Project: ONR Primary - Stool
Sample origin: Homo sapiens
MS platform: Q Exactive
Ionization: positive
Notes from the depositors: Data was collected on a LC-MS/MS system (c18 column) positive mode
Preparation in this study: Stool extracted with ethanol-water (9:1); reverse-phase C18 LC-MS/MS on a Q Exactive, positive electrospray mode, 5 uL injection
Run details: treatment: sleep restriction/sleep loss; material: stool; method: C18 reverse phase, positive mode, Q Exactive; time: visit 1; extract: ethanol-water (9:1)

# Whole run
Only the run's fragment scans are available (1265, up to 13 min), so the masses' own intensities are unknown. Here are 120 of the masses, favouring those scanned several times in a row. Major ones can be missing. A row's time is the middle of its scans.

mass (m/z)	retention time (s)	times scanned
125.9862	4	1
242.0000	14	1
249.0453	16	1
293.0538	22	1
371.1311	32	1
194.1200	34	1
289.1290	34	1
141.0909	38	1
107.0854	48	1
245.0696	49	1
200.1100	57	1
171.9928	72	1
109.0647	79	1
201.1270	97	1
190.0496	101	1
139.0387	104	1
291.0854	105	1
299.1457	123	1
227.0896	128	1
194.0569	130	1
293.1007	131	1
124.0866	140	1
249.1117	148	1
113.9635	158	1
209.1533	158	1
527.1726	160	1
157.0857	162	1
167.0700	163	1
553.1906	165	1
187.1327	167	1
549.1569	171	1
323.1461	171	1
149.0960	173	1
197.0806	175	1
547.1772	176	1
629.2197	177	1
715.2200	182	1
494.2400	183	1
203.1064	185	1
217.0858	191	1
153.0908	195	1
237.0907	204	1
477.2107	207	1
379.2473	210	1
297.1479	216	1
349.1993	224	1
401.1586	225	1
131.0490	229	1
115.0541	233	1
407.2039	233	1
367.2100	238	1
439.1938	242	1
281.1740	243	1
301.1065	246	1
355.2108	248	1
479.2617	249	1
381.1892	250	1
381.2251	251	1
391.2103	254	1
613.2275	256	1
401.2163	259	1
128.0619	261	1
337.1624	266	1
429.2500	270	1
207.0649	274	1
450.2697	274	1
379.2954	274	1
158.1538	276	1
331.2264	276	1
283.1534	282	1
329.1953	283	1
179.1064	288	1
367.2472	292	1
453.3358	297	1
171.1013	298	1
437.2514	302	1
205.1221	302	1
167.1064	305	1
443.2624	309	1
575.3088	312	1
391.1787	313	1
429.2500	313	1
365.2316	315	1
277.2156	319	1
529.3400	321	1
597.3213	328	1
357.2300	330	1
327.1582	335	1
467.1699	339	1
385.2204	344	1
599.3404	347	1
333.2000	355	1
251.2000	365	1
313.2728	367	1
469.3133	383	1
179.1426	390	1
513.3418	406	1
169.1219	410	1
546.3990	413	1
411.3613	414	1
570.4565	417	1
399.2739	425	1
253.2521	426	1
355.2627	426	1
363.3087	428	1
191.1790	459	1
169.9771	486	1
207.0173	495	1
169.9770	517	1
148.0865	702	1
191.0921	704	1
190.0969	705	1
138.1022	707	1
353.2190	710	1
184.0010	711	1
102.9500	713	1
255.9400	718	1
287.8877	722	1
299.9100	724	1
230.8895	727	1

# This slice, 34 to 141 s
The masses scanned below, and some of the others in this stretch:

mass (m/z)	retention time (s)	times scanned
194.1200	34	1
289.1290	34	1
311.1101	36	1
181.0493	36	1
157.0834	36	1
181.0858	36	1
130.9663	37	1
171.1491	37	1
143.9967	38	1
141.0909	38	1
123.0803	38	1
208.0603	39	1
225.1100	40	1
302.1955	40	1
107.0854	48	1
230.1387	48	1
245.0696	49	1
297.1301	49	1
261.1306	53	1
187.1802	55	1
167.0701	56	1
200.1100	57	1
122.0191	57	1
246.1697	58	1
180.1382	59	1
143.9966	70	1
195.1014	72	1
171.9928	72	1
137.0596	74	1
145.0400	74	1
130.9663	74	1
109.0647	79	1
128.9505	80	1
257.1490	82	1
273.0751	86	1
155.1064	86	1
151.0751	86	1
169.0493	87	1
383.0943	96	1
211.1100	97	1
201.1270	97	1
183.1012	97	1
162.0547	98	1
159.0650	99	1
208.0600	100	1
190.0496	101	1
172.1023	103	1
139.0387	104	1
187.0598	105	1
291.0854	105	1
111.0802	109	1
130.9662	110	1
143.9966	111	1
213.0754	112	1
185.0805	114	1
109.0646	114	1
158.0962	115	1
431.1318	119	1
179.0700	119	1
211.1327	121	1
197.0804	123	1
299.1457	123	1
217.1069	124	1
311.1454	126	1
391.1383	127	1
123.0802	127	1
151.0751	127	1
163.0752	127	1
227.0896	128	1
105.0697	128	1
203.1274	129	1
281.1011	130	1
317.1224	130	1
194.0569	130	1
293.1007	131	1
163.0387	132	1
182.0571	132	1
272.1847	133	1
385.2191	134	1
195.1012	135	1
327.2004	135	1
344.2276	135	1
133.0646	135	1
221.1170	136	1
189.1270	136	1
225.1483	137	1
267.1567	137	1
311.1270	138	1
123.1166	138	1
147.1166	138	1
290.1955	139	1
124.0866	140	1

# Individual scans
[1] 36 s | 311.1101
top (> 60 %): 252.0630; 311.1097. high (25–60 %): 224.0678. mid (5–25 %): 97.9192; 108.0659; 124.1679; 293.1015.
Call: Best ion formula, uncertain: C14H16N4NaO3+. Another ion of the same compound would help confirm this.
Peak assignments:
  311.1097 = C14H16N4NaO3+ precursor
  293.1015 = C14H14N4NaO2+ loss of H2O
  252.0630 = C13H11NNaO3+ loss of CH5N3
  224.0678 = C12H11NNaO2+ loss of C2H5N3O
  108.0659 = C3H10NO3+

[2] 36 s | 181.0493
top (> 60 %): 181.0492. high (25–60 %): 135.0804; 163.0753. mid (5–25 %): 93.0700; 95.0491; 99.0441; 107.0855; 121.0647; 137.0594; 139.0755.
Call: Best ion formula, uncertain: C9H9O4+.
Peak assignments:
  181.0492 = C9H9O4+ precursor
  137.0594 = C8H9O2+ loss of CO2
  99.0441 = C5H7O2+ loss of C4H2O2
  95.0491 = C6H7O+ loss of C3H2O3
  93.0700 = C7H9+ loss of C2O4

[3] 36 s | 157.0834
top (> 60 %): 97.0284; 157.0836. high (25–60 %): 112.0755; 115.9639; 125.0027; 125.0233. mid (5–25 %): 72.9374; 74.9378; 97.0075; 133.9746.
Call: Low-mass fragments fit 112.0755 C6H10NO+, 97.0284 C5H5O2+.

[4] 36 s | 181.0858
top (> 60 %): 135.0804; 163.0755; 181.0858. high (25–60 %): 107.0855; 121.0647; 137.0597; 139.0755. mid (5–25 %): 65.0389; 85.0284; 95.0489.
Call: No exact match. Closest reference: 3,4-dihydroxyphenylglycol, OCC(O)c1ccc(O)c(O)c1 ([M+H-H2O]+ 153.0546), shifted by +28.0313 (+C2H4). 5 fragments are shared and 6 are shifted. That gives C10H13O3+. The link is tentative.
Peak assignments:
  181.0858 = C10H13O3+ precursor
  163.0755 = C10H11O2+ loss of H2O
  139.0755 = C8H11O2+ loss of C2H2O
  137.0597 = C8H9O2+ loss of C2H4O
  135.0804 = C9H11O+ loss of CH2O2
  121.0647 = C8H9O+ loss of C2H4O2
  107.0855 = C8H11+ loss of C2H2O3
  95.0489 = C6H7O+ loss of C4H6O2

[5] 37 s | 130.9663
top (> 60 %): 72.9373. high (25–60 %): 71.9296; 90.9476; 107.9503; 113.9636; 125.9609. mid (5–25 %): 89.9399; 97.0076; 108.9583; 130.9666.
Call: Reads as inorganic or metal-containing ion.

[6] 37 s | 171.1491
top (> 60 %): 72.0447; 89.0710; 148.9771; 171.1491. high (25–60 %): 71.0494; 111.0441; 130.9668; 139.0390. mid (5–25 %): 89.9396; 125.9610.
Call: Composition C9H19N2O+; not identified further.

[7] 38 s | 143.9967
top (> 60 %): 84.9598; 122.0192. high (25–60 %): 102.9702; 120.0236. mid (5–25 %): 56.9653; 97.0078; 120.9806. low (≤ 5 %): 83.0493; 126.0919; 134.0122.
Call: Reads as inorganic or metal-containing ion. This scan alone may not settle the call.

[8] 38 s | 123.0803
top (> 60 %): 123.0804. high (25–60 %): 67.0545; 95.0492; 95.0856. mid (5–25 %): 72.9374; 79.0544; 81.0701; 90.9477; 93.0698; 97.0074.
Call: C8H11O+; most likely C8H10O as [M+H]+. No structure assigned.
Peak assignments:
  123.0804 = C8H11O+ precursor
  95.0856 = C7H11+ loss of CO
  95.0492 = C6H7O+ loss of C2H4
  93.0698 = C7H9+ loss of CH2O
  81.0701 = C6H9+ loss of C2H2O
  79.0544 = C6H7+ loss of C2H4O
  67.0545 = C5H7+ loss of C3H4O
Possible structures for C8H10O [M+H]+ (probability):
  2-Methylbenzyl alcohol, Cc1ccccc1CO 0.03
  3-methylbenzyl alcohol, Cc1cccc(CO)c1 0.03
  4-Ethylphenol, CCc1ccc(O)cc1 0.03
  1-Phenylethanol, CC(O)c1ccccc1 0.03
  4-Methylbenzyl alcohol, Cc1ccc(CO)cc1 0.03
  not listed 0.85

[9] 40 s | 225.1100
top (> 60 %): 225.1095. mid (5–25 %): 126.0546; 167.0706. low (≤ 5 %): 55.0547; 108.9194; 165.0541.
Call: Low-mass fragments fit 167.0706 C9H11O3+, 55.0547 C4H7+.

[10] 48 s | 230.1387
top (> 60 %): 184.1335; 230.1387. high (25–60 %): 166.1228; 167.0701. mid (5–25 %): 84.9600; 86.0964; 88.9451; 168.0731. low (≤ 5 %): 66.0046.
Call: C11H20NO4+; most likely C11H19NO4 as [M+H]+. No structure assigned. Likely class: Carboxylic acids and derivatives.
Peak assignments:
  230.1387 = C11H20NO4+ precursor
  184.1335 = C10H18NO2+ loss of CH2O2
  167.0701 = C9H11O3+
  166.1228 = C10H16NO+ loss of CH2O2 + H2O
  86.0964 = C5H12N+
Possible structures for C11H19NO4 [M+H]+ (probability):
  1-(5-carboxypentyl)pyrrolidine-2-carboxylic acid, O=C(O)CCCCCN1CCCC1C(=O)O 0.24
  CC(C)CC(C(=O)O)N1CCCC1C(=O)O 0.13
  O=C(O)CCCC(NC1CCCC1)C(=O)O 0.05
  C=CCCCNC(CCCC(=O)O)C(=O)O (in silico) 0.03
  not listed 0.55

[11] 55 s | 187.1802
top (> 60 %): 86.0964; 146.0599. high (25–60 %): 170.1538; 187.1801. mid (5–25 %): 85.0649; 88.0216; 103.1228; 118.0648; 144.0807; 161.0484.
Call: C10H23N2O+; most likely C10H22N2O as [M+H]+. No structure assigned. Likely class: Carboximidic acids and derivatives.
Peak assignments:
  187.1801 = C10H23N2O+ precursor
  170.1538 = C10H20NO+ loss of NH3
  103.1228 = C5H15N2+ loss of C5H8O
  86.0964 = C5H12N+
  85.0649 = C5H9O+
Possible structures for C10H22N2O [M+H]+ (probability):
  C5:0 Cadaverine, CCCCC(=O)NCCCCCN (in silico) 0.08
  N-(5-aminopentyl)-3-methylbutanamide, CC(C)CC(=O)NCCCCCN (in silico) 0.04
  not listed 0.88

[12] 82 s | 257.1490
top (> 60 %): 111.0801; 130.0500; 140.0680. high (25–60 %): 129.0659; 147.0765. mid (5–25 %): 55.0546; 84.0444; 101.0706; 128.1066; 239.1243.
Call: Composition C12H21N2O4+; not identified further. Likely class: Carboxylic acids and derivatives.
Peak assignments:
  147.0765 = C5H11N2O3+
  130.0500 = C5H8NO3+
  129.0659 = C5H9N2O2+
  128.1066 = C7H14NO+
  111.0801 = C7H11O+
  101.0706 = C4H9N2O+
  84.0444 = C4H6NO+
  55.0546 = C4H7+

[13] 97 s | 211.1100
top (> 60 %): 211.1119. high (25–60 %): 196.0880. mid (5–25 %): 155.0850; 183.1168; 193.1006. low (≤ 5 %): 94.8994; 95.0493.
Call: Composition C15H15O+; not identified further.
Peak assignments:
  211.1119 = C15H15O+ precursor
  196.0880 = C14H12O+•
  193.1006 = C15H13+ loss of H2O
  183.1168 = C14H15+ loss of CO
  155.0850 = C12H11+ loss of C3H4O
  95.0493 = C6H7O+

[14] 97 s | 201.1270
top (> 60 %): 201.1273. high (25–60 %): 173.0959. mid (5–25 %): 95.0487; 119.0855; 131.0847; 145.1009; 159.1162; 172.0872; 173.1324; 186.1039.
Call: Composition C14H17O+; not identified further.
Peak assignments:
  201.1273 = C14H17O+ precursor
  186.1039 = C13H14O+•
  173.1324 = C13H17+ loss of CO
  173.0959 = C12H13O+ loss of C2H4
  172.0872 = C12H12O+•
  159.1162 = C12H15+ loss of C2H2O
  145.1009 = C11H13+ loss of C3H4O
  131.0847 = C10H11+ loss of C4H6O
  119.0855 = C9H11+ loss of C5H6O
  95.0487 = C6H7O+

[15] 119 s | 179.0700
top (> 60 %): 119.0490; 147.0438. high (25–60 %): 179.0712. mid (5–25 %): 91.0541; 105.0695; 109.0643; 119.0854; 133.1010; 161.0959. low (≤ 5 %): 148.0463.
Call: Composition C10H11O3+; not identified further.
Peak assignments:
  179.0712 = C10H11O3+ precursor
  147.0438 = C9H7O2+ loss of CH4O
  119.0490 = C8H7O+ loss of C2H4O2
  109.0643 = C7H9O+ loss of C3H2O2
  105.0695 = C8H9+ loss of C2H2O3
  91.0541 = C7H7+ loss of C3H4O3

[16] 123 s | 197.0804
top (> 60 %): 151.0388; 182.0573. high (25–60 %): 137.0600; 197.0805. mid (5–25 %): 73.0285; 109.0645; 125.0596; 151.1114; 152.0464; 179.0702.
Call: Composition C10H13O4+; not identified further.
Peak assignments:
  197.0805 = C10H13O4+ precursor
  182.0573 = C9H10O4+•
  179.0702 = C10H11O3+ loss of H2O
  151.0388 = C8H7O3+ loss of C2H6O
  137.0600 = C8H9O2+ loss of C2H4O2
  125.0596 = C7H9O2+ loss of C3H4O2
  109.0645 = C7H9O+ loss of C3H4O3
  73.0285 = C3H5O2+

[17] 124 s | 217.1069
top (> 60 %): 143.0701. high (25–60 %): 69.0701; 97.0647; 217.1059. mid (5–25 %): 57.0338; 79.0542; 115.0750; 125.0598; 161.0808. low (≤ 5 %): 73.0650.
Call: Best ion formula, uncertain: C10H17O5+.
Peak assignments:
  217.1059 = C10H17O5+ precursor
  161.0808 = C7H13O4+ loss of C3H4O
  143.0701 = C7H11O3+ loss of C3H6O2
  125.0598 = C7H9O2+ loss of C3H8O3
  115.0750 = C6H11O2+
  97.0647 = C6H9O+
  79.0542 = C6H7+
  69.0701 = C5H9+
  57.0338 = C3H5O+

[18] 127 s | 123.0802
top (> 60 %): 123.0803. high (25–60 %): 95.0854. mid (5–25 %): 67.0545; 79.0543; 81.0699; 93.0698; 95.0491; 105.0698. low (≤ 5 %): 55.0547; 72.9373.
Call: Composition C8H11O+; not identified further.
Peak assignments:
  123.0803 = C8H11O+ precursor
  105.0698 = C8H9+ loss of H2O
  95.0854 = C7H11+ loss of CO
  95.0491 = C6H7O+ loss of C2H4
  93.0698 = C7H9+ loss of CH2O
  81.0699 = C6H9+ loss of C2H2O
  79.0543 = C6H7+ loss of C2H4O
  67.0545 = C5H7+ loss of C3H4O
  55.0547 = C4H7+ loss of C4H4O

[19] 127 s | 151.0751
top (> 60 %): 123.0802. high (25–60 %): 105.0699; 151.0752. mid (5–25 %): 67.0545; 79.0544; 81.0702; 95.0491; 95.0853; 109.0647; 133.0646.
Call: Composition C9H11O2+; not identified further. Possibly formed in the source.
Peak assignments:
  151.0752 = C9H11O2+ precursor
  133.0646 = C9H9O+ loss of H2O
  123.0802 = C8H11O+ loss of CO
  109.0647 = C7H9O+ loss of C2H2O
  105.0699 = C8H9+ loss of CH2O2
  95.0853 = C7H11+ loss of C2O2
  95.0491 = C6H7O+ loss of C3H4O
  81.0702 = C6H9+ loss of C3H2O2
  79.0544 = C6H7+ loss of C3H4O2
  67.0545 = C5H7+ loss of C4H4O2

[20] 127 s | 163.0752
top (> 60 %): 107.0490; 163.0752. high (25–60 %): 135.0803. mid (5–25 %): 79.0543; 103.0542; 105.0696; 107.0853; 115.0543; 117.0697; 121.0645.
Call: Composition C10H11O2+; not identified further.
Peak assignments:
  163.0752 = C10H11O2+ precursor
  135.0803 = C9H11O+ loss of CO
  121.0645 = C8H9O+ loss of C2H2O
  117.0697 = C9H9+ loss of CH2O2
  115.0543 = C9H7+ loss of CH4O2
  107.0853 = C8H11+ loss of C2O2
  107.0490 = C7H7O+ loss of C3H4O
  105.0696 = C8H9+ loss of C2H2O2
  103.0542 = C8H7+ loss of C2H4O2
  79.0543 = C6H7+ loss of C4H4O2

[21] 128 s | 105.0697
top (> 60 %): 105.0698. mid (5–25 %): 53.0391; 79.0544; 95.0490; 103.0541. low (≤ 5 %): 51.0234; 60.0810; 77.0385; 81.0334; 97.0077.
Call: Composition C8H9+; not identified further.
Peak assignments:
  105.0698 = C8H9+ precursor
  79.0544 = C6H7+ loss of C2H2
  53.0391 = C4H5+ loss of C4H4

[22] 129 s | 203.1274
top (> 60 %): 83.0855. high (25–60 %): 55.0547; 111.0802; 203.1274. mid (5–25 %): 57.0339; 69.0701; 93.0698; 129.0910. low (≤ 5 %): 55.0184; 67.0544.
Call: Composition C10H19O4+; not identified further.
Peak assignments:
  203.1274 = C10H19O4+ precursor
  129.0910 = C7H13O2+ loss of C3H6O2
  111.0802 = C7H11O+ loss of C3H8O3
  93.0698 = C7H9+
  83.0855 = C6H11+
  69.0701 = C5H9+
  67.0544 = C5H7+
  57.0339 = C3H5O+
  55.0547 = C4H7+
  55.0184 = C3H3O+
Possible structures (probability):
  O=C(CCCCCCO)OCC(O)CO as [M+H-H2O]+ (in silico) 0.11
  2,3-dihydroxypropyl hept-4-enoate, CCC=CCCC(=O)OCC(O)CO as [M+H]+ 0.04
  not listed 0.85

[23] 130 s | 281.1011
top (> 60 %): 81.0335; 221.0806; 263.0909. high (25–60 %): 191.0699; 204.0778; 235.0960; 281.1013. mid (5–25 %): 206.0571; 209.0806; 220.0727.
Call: Composition C14H17O6+; not identified further.
Peak assignments:
  281.1013 = C14H17O6+ precursor
  263.0909 = C14H15O5+ loss of H2O
  235.0960 = C13H15O4+ loss of CH2O2
  221.0806 = C12H13O4+ loss of C2H4O2
  220.0727 = C12H12O4+•
  209.0806 = C11H13O4+ loss of C3H4O2
  206.0571 = C11H10O4+•
  204.0778 = C12H12O3+•
  191.0699 = C11H11O3+ loss of C3H6O3
  81.0335 = C5H5O+

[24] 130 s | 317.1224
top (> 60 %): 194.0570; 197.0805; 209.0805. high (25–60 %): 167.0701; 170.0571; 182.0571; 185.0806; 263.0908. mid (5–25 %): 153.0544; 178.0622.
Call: C14H21O8+; most likely C14H20O8 as [M+H]+. No structure assigned.
Peak assignments:
  263.0908 = C14H15O5+ loss of 3 H2O
  209.0805 = C11H13O4+
  197.0805 = C10H13O4+
  194.0570 = C10H10O4+•
  185.0806 = C9H13O4+
  182.0571 = C9H10O4+•
  178.0622 = C10H10O3+•
  170.0571 = C8H10O4+•
  167.0701 = C9H11O3+
  153.0544 = C8H9O3+

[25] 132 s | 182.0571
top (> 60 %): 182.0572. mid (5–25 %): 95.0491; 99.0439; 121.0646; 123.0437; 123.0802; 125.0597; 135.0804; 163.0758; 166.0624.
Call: Low-mass fragments fit 125.0597 C7H9O2+, 123.0437 C7H7O2+, 121.0646 C8H9O+, 99.0439 C5H7O2+.

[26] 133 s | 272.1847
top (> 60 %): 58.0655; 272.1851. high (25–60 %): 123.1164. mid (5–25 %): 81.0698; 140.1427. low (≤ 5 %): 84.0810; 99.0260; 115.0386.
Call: C14H26NO4+; most likely C14H25NO4 as [M+H]+. No structure assigned.
Peak assignments:
  272.1851 = C14H26NO4+ precursor
  140.1427 = C9H18N+
  123.1164 = C9H15+
  115.0386 = C5H7O3+
  84.0810 = C5H10N+
  81.0698 = C6H9+
  58.0655 = C3H8N+
Possible structures for C14H25NO4 [M+H]+ (probability):
  COC(=O)CCC(=O)OC1CC(C)(C)NC(C)(C)C1 0.25
  CC1(C)CC(OC(=O)CCCC(=O)O)CC(C)(C)N1 0.23
  CC(CC(=O)OC1CC(C)(C)NC(C)(C)C1)C(=O)O 0.04
  not listed 0.48

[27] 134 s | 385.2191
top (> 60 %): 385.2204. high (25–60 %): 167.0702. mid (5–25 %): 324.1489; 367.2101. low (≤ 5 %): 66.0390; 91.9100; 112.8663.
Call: Tentative formulas, best first: C18H34NaO7+, score 0.69. The first would be C18H34O7 as [M+Na]+. If C18H34NaO7+: assigned ions: 367.2101 C18H32NaO6+, 167.0702 C9H11O3+. Neutral losses: H2O to 367.2101.

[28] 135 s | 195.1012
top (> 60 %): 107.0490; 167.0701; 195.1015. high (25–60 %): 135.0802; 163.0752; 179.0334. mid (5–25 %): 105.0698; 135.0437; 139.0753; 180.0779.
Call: Composition C11H15O3+; not identified further.
Peak assignments:
  195.1015 = C11H15O3+ precursor
  180.0779 = C10H12O3+•
  167.0701 = C9H11O3+ loss of C2H4
  163.0752 = C10H11O2+ loss of CH4O
  139.0753 = C8H11O2+ loss of C3H4O
  135.0802 = C9H11O+ loss of C2H4O2
  135.0437 = C8H7O2+ loss of C3H8O
  107.0490 = C7H7O+ loss of C4H8O2
  105.0698 = C8H9+ loss of C3H6O3

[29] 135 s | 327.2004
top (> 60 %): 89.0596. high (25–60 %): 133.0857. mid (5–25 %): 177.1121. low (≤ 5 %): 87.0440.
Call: C14H30O8, seen as [M+H]+; assigned to heptaethylene glycol, OCCOCCOCCOCCOCCOCCOCCO.
Peak assignments:
  177.1121 = C8H17O4+ from *CCOCCOCCOCCO
  133.0857 = C6H13O3+ from *CCOCCOCCO
  89.0596 = C4H9O2+ from *CCOCCO
Possible structures for C14H30O8 [M+H]+ (probability):
  heptaethylene glycol, OCCOCCOCCOCCOCCOCCOCCO 0.98
  not listed 0.02

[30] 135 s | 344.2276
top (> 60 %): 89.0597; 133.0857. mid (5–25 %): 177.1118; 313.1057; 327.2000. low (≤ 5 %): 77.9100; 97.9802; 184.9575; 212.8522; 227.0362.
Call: Elutes with scan 29, and together they fit one molecule, C14H30O8, as [M+H]+ there and [M+NH4]+ here. C14H30O8, seen as [M+NH4]+; assigned to heptaethylene glycol, OCCOCCOCCOCCOCCOCCOCCO.
Peak assignments:
  327.2000 = C14H31O8+ loss of NH3
  177.1118 = C8H17O4+ from *CCOCCOCCOCCO
  133.0857 = C6H13O3+ from *CCOCCOCCO
  89.0597 = C4H9O2+ from *CCOCCO
Possible structures for C14H30O8 [M+NH4]+ (probability):
  heptaethylene glycol, OCCOCCOCCOCCOCCOCCOCCO 0.94
  not listed 0.06

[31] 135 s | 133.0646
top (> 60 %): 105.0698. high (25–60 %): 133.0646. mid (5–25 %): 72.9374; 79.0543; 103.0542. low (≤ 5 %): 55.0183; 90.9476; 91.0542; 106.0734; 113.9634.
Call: Composition C9H9O+; not identified further.
Peak assignments:
  133.0646 = C9H9O+ precursor
  105.0698 = C8H9+ loss of CO
  103.0542 = C8H7+ loss of CH2O
  91.0542 = C7H7+ loss of C2H2O
  79.0543 = C6H7+ loss of C3H2O
  55.0183 = C3H3O+ loss of C6H6

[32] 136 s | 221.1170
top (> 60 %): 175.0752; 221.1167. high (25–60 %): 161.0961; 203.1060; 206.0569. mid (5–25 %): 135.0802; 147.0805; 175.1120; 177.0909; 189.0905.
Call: Composition C13H17O3+; not identified further.
Peak assignments:
  221.1167 = C13H17O3+ precursor
  203.1060 = C13H15O2+ loss of H2O
  189.0905 = C12H13O2+ loss of CH4O
  177.0909 = C11H13O2+ loss of C2H4O
  175.1120 = C12H15O+ loss of CH2O2
  175.0752 = C11H11O2+ loss of C2H6O
  161.0961 = C11H13O+ loss of C2H4O2
  147.0805 = C10H11O+ loss of C3H6O2
  135.0802 = C9H11O+ loss of C4H6O2

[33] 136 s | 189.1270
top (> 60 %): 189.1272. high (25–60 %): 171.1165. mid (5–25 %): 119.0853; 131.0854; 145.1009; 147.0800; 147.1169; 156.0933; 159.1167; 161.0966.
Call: Composition C13H17O+; not identified further.
Peak assignments:
  189.1272 = C13H17O+ precursor
  171.1165 = C13H15+ loss of H2O
  161.0966 = C11H13O+ loss of C2H4
  159.1167 = C12H15+ loss of CH2O
  156.0933 = C12H12+•
  147.1169 = C11H15+ loss of C2H2O
  147.0800 = C10H11O+ loss of C3H6
  145.1009 = C11H13+ loss of C2H4O
  131.0854 = C10H11+ loss of C3H6O
  119.0853 = C9H11+ loss of C4H6O

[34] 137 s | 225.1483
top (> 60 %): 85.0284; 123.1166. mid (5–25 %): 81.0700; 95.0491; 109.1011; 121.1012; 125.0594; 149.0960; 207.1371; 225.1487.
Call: Composition C13H21O3+; not identified further.
Peak assignments:
  225.1487 = C13H21O3+ precursor
  207.1371 = C13H19O2+ loss of H2O
  149.0960 = C10H13O+ loss of C3H8O2
  125.0594 = C7H9O2+
  123.1166 = C9H15+
  121.1012 = C9H13+
  109.1011 = C8H13+
  95.0491 = C6H7O+
  85.0284 = C4H5O2+
  81.0700 = C6H9+

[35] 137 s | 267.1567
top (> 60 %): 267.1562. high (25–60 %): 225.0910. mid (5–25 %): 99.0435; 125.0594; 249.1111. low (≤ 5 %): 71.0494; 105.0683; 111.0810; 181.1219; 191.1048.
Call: Best ion formula, uncertain: C13H24NaO4+. Another ion of the same compound would help confirm this.

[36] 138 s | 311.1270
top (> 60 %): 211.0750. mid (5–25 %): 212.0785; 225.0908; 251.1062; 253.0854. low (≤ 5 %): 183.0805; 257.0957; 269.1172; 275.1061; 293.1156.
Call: Composition C19H19O4+; not identified further.
Peak assignments:
  275.1061 = C19H15O2+ loss of 2 H2O
  269.1172 = C17H17O3+ loss of C2H2O
  253.0854 = C16H13O3+ loss of C3H6O
  251.1062 = C17H15O2+ loss of C2H4O2
  225.0908 = C15H13O2+ loss of C4H6O2
  211.0750 = C14H11O2+

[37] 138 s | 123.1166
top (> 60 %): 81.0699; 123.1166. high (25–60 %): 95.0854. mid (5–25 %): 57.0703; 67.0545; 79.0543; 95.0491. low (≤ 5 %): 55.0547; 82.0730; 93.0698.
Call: Composition C9H15+; not identified further.
Peak assignments:
  123.1166 = C9H15+ precursor
  95.0854 = C7H11+ loss of C2H4
  93.0698 = C7H9+ loss of C2H6
  81.0699 = C6H9+ loss of C3H6
  79.0543 = C6H7+ loss of C3H8
  67.0545 = C5H7+ loss of C4H8
  57.0703 = C4H9+ loss of C5H6
  55.0547 = C4H7+ loss of C5H8

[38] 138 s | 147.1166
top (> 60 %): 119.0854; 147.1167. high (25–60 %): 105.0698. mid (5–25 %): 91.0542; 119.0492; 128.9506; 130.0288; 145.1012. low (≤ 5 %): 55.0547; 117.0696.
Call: Composition C11H15+; not identified further.
Peak assignments:
  147.1167 = C11H15+ precursor
  119.0854 = C9H11+ loss of C2H4
  117.0696 = C9H9+ loss of C2H6
  105.0698 = C8H9+ loss of C3H6
  91.0542 = C7H7+ loss of C4H8

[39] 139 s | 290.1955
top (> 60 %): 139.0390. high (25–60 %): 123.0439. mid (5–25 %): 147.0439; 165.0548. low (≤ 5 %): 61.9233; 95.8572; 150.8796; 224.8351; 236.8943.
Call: Composition C14H28NO5+; not identified further. This scan alone may not settle the call.
Peak assignments:
  147.0439 = C9H7O2+
  139.0390 = C7H7O3+
  123.0439 = C7H7O2+

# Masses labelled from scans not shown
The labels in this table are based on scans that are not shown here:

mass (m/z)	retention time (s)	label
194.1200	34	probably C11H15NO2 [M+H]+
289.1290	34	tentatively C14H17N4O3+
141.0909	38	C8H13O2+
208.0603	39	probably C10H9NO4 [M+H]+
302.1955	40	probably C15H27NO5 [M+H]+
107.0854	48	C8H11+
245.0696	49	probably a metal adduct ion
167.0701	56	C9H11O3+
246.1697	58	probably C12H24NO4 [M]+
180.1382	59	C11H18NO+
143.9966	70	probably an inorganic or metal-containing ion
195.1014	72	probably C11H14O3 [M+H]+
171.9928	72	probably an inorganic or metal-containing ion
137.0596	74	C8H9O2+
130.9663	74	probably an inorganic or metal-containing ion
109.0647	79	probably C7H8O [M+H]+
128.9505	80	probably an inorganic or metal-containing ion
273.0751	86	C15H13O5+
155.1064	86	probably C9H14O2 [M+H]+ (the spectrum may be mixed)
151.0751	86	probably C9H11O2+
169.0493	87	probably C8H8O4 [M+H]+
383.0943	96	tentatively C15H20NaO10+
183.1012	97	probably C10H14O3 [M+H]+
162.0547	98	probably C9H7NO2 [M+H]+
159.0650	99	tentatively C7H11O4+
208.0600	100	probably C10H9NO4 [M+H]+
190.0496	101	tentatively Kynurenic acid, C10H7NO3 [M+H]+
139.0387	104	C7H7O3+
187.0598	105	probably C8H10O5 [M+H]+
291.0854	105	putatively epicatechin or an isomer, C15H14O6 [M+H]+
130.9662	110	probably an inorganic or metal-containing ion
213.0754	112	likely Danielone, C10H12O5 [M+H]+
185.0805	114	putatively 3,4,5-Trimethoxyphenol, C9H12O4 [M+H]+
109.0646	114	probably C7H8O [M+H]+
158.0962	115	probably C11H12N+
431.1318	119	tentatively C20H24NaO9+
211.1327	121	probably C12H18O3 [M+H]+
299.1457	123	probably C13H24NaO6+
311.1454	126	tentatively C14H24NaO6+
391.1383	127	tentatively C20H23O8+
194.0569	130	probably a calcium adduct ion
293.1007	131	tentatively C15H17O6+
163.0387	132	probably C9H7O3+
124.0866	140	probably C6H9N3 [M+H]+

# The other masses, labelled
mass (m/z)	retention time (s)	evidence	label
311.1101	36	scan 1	tentatively C14H16N4NaO3+
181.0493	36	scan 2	tentatively C9H9O4+
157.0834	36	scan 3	no label
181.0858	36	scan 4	C10H13O3+
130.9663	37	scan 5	probably an inorganic or metal-containing ion
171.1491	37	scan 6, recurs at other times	probably C9H19N2O+ (perhaps background, or a peak's tail)
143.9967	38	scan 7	probably an inorganic or metal-containing ion
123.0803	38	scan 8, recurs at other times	probably C8H10O [M+H]+ (perhaps background, or a peak's tail)
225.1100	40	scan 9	no label
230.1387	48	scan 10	probably C11H19NO4 [M+H]+
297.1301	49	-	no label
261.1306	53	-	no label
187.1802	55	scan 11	probably C10H22N2O [M+H]+
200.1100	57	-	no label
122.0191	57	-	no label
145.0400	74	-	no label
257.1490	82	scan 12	C12H21N2O4+
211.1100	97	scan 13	C15H15O+
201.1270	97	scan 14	C14H17O+
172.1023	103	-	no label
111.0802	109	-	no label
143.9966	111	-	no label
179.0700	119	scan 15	C10H11O3+
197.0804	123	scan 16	C10H13O4+
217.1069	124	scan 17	tentatively C10H17O5+
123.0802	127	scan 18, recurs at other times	C8H11O+ (perhaps background, or a peak's tail)
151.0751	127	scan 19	C9H11O2+
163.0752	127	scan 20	C10H11O2+
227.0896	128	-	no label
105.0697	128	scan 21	C8H9+
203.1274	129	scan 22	C10H19O4+
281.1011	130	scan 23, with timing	probably [M+H-2H2O]+ of the molecule that gives 317.1224 (C14H20O8)
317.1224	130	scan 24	probably C14H20O8 [M+H]+
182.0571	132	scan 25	no label
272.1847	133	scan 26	probably C14H25NO4 [M+H]+
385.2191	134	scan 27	no label
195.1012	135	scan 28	C11H15O3+
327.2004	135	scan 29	heptaethylene glycol, C14H30O8 [M+H]+, usually a lab contaminant
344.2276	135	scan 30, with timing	probably [M+NH4]+ of the molecule that gives 327.2004 (heptaethylene glycol), usually a lab contaminant
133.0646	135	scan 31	C9H9O+
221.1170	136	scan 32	C13H17O3+
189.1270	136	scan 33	C13H17O+
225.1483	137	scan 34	C13H21O3+
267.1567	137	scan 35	tentatively C13H24NaO4+
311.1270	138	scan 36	C19H19O4+
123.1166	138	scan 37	C9H15+
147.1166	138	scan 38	C11H15+
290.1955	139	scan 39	probably C14H28NO5+

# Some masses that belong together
- At 130 s, 2 masses probably come from one molecule, C14H20O8: 317.1224 [M+H]+ and 281.1011 [M+H-2H2O]+.
- At 135 s, 2 masses probably come from one molecule, heptaethylene glycol (C14H30O8), usually a lab contaminant: 327.2004 [M+H]+ and 344.2276 [M+NH4]+.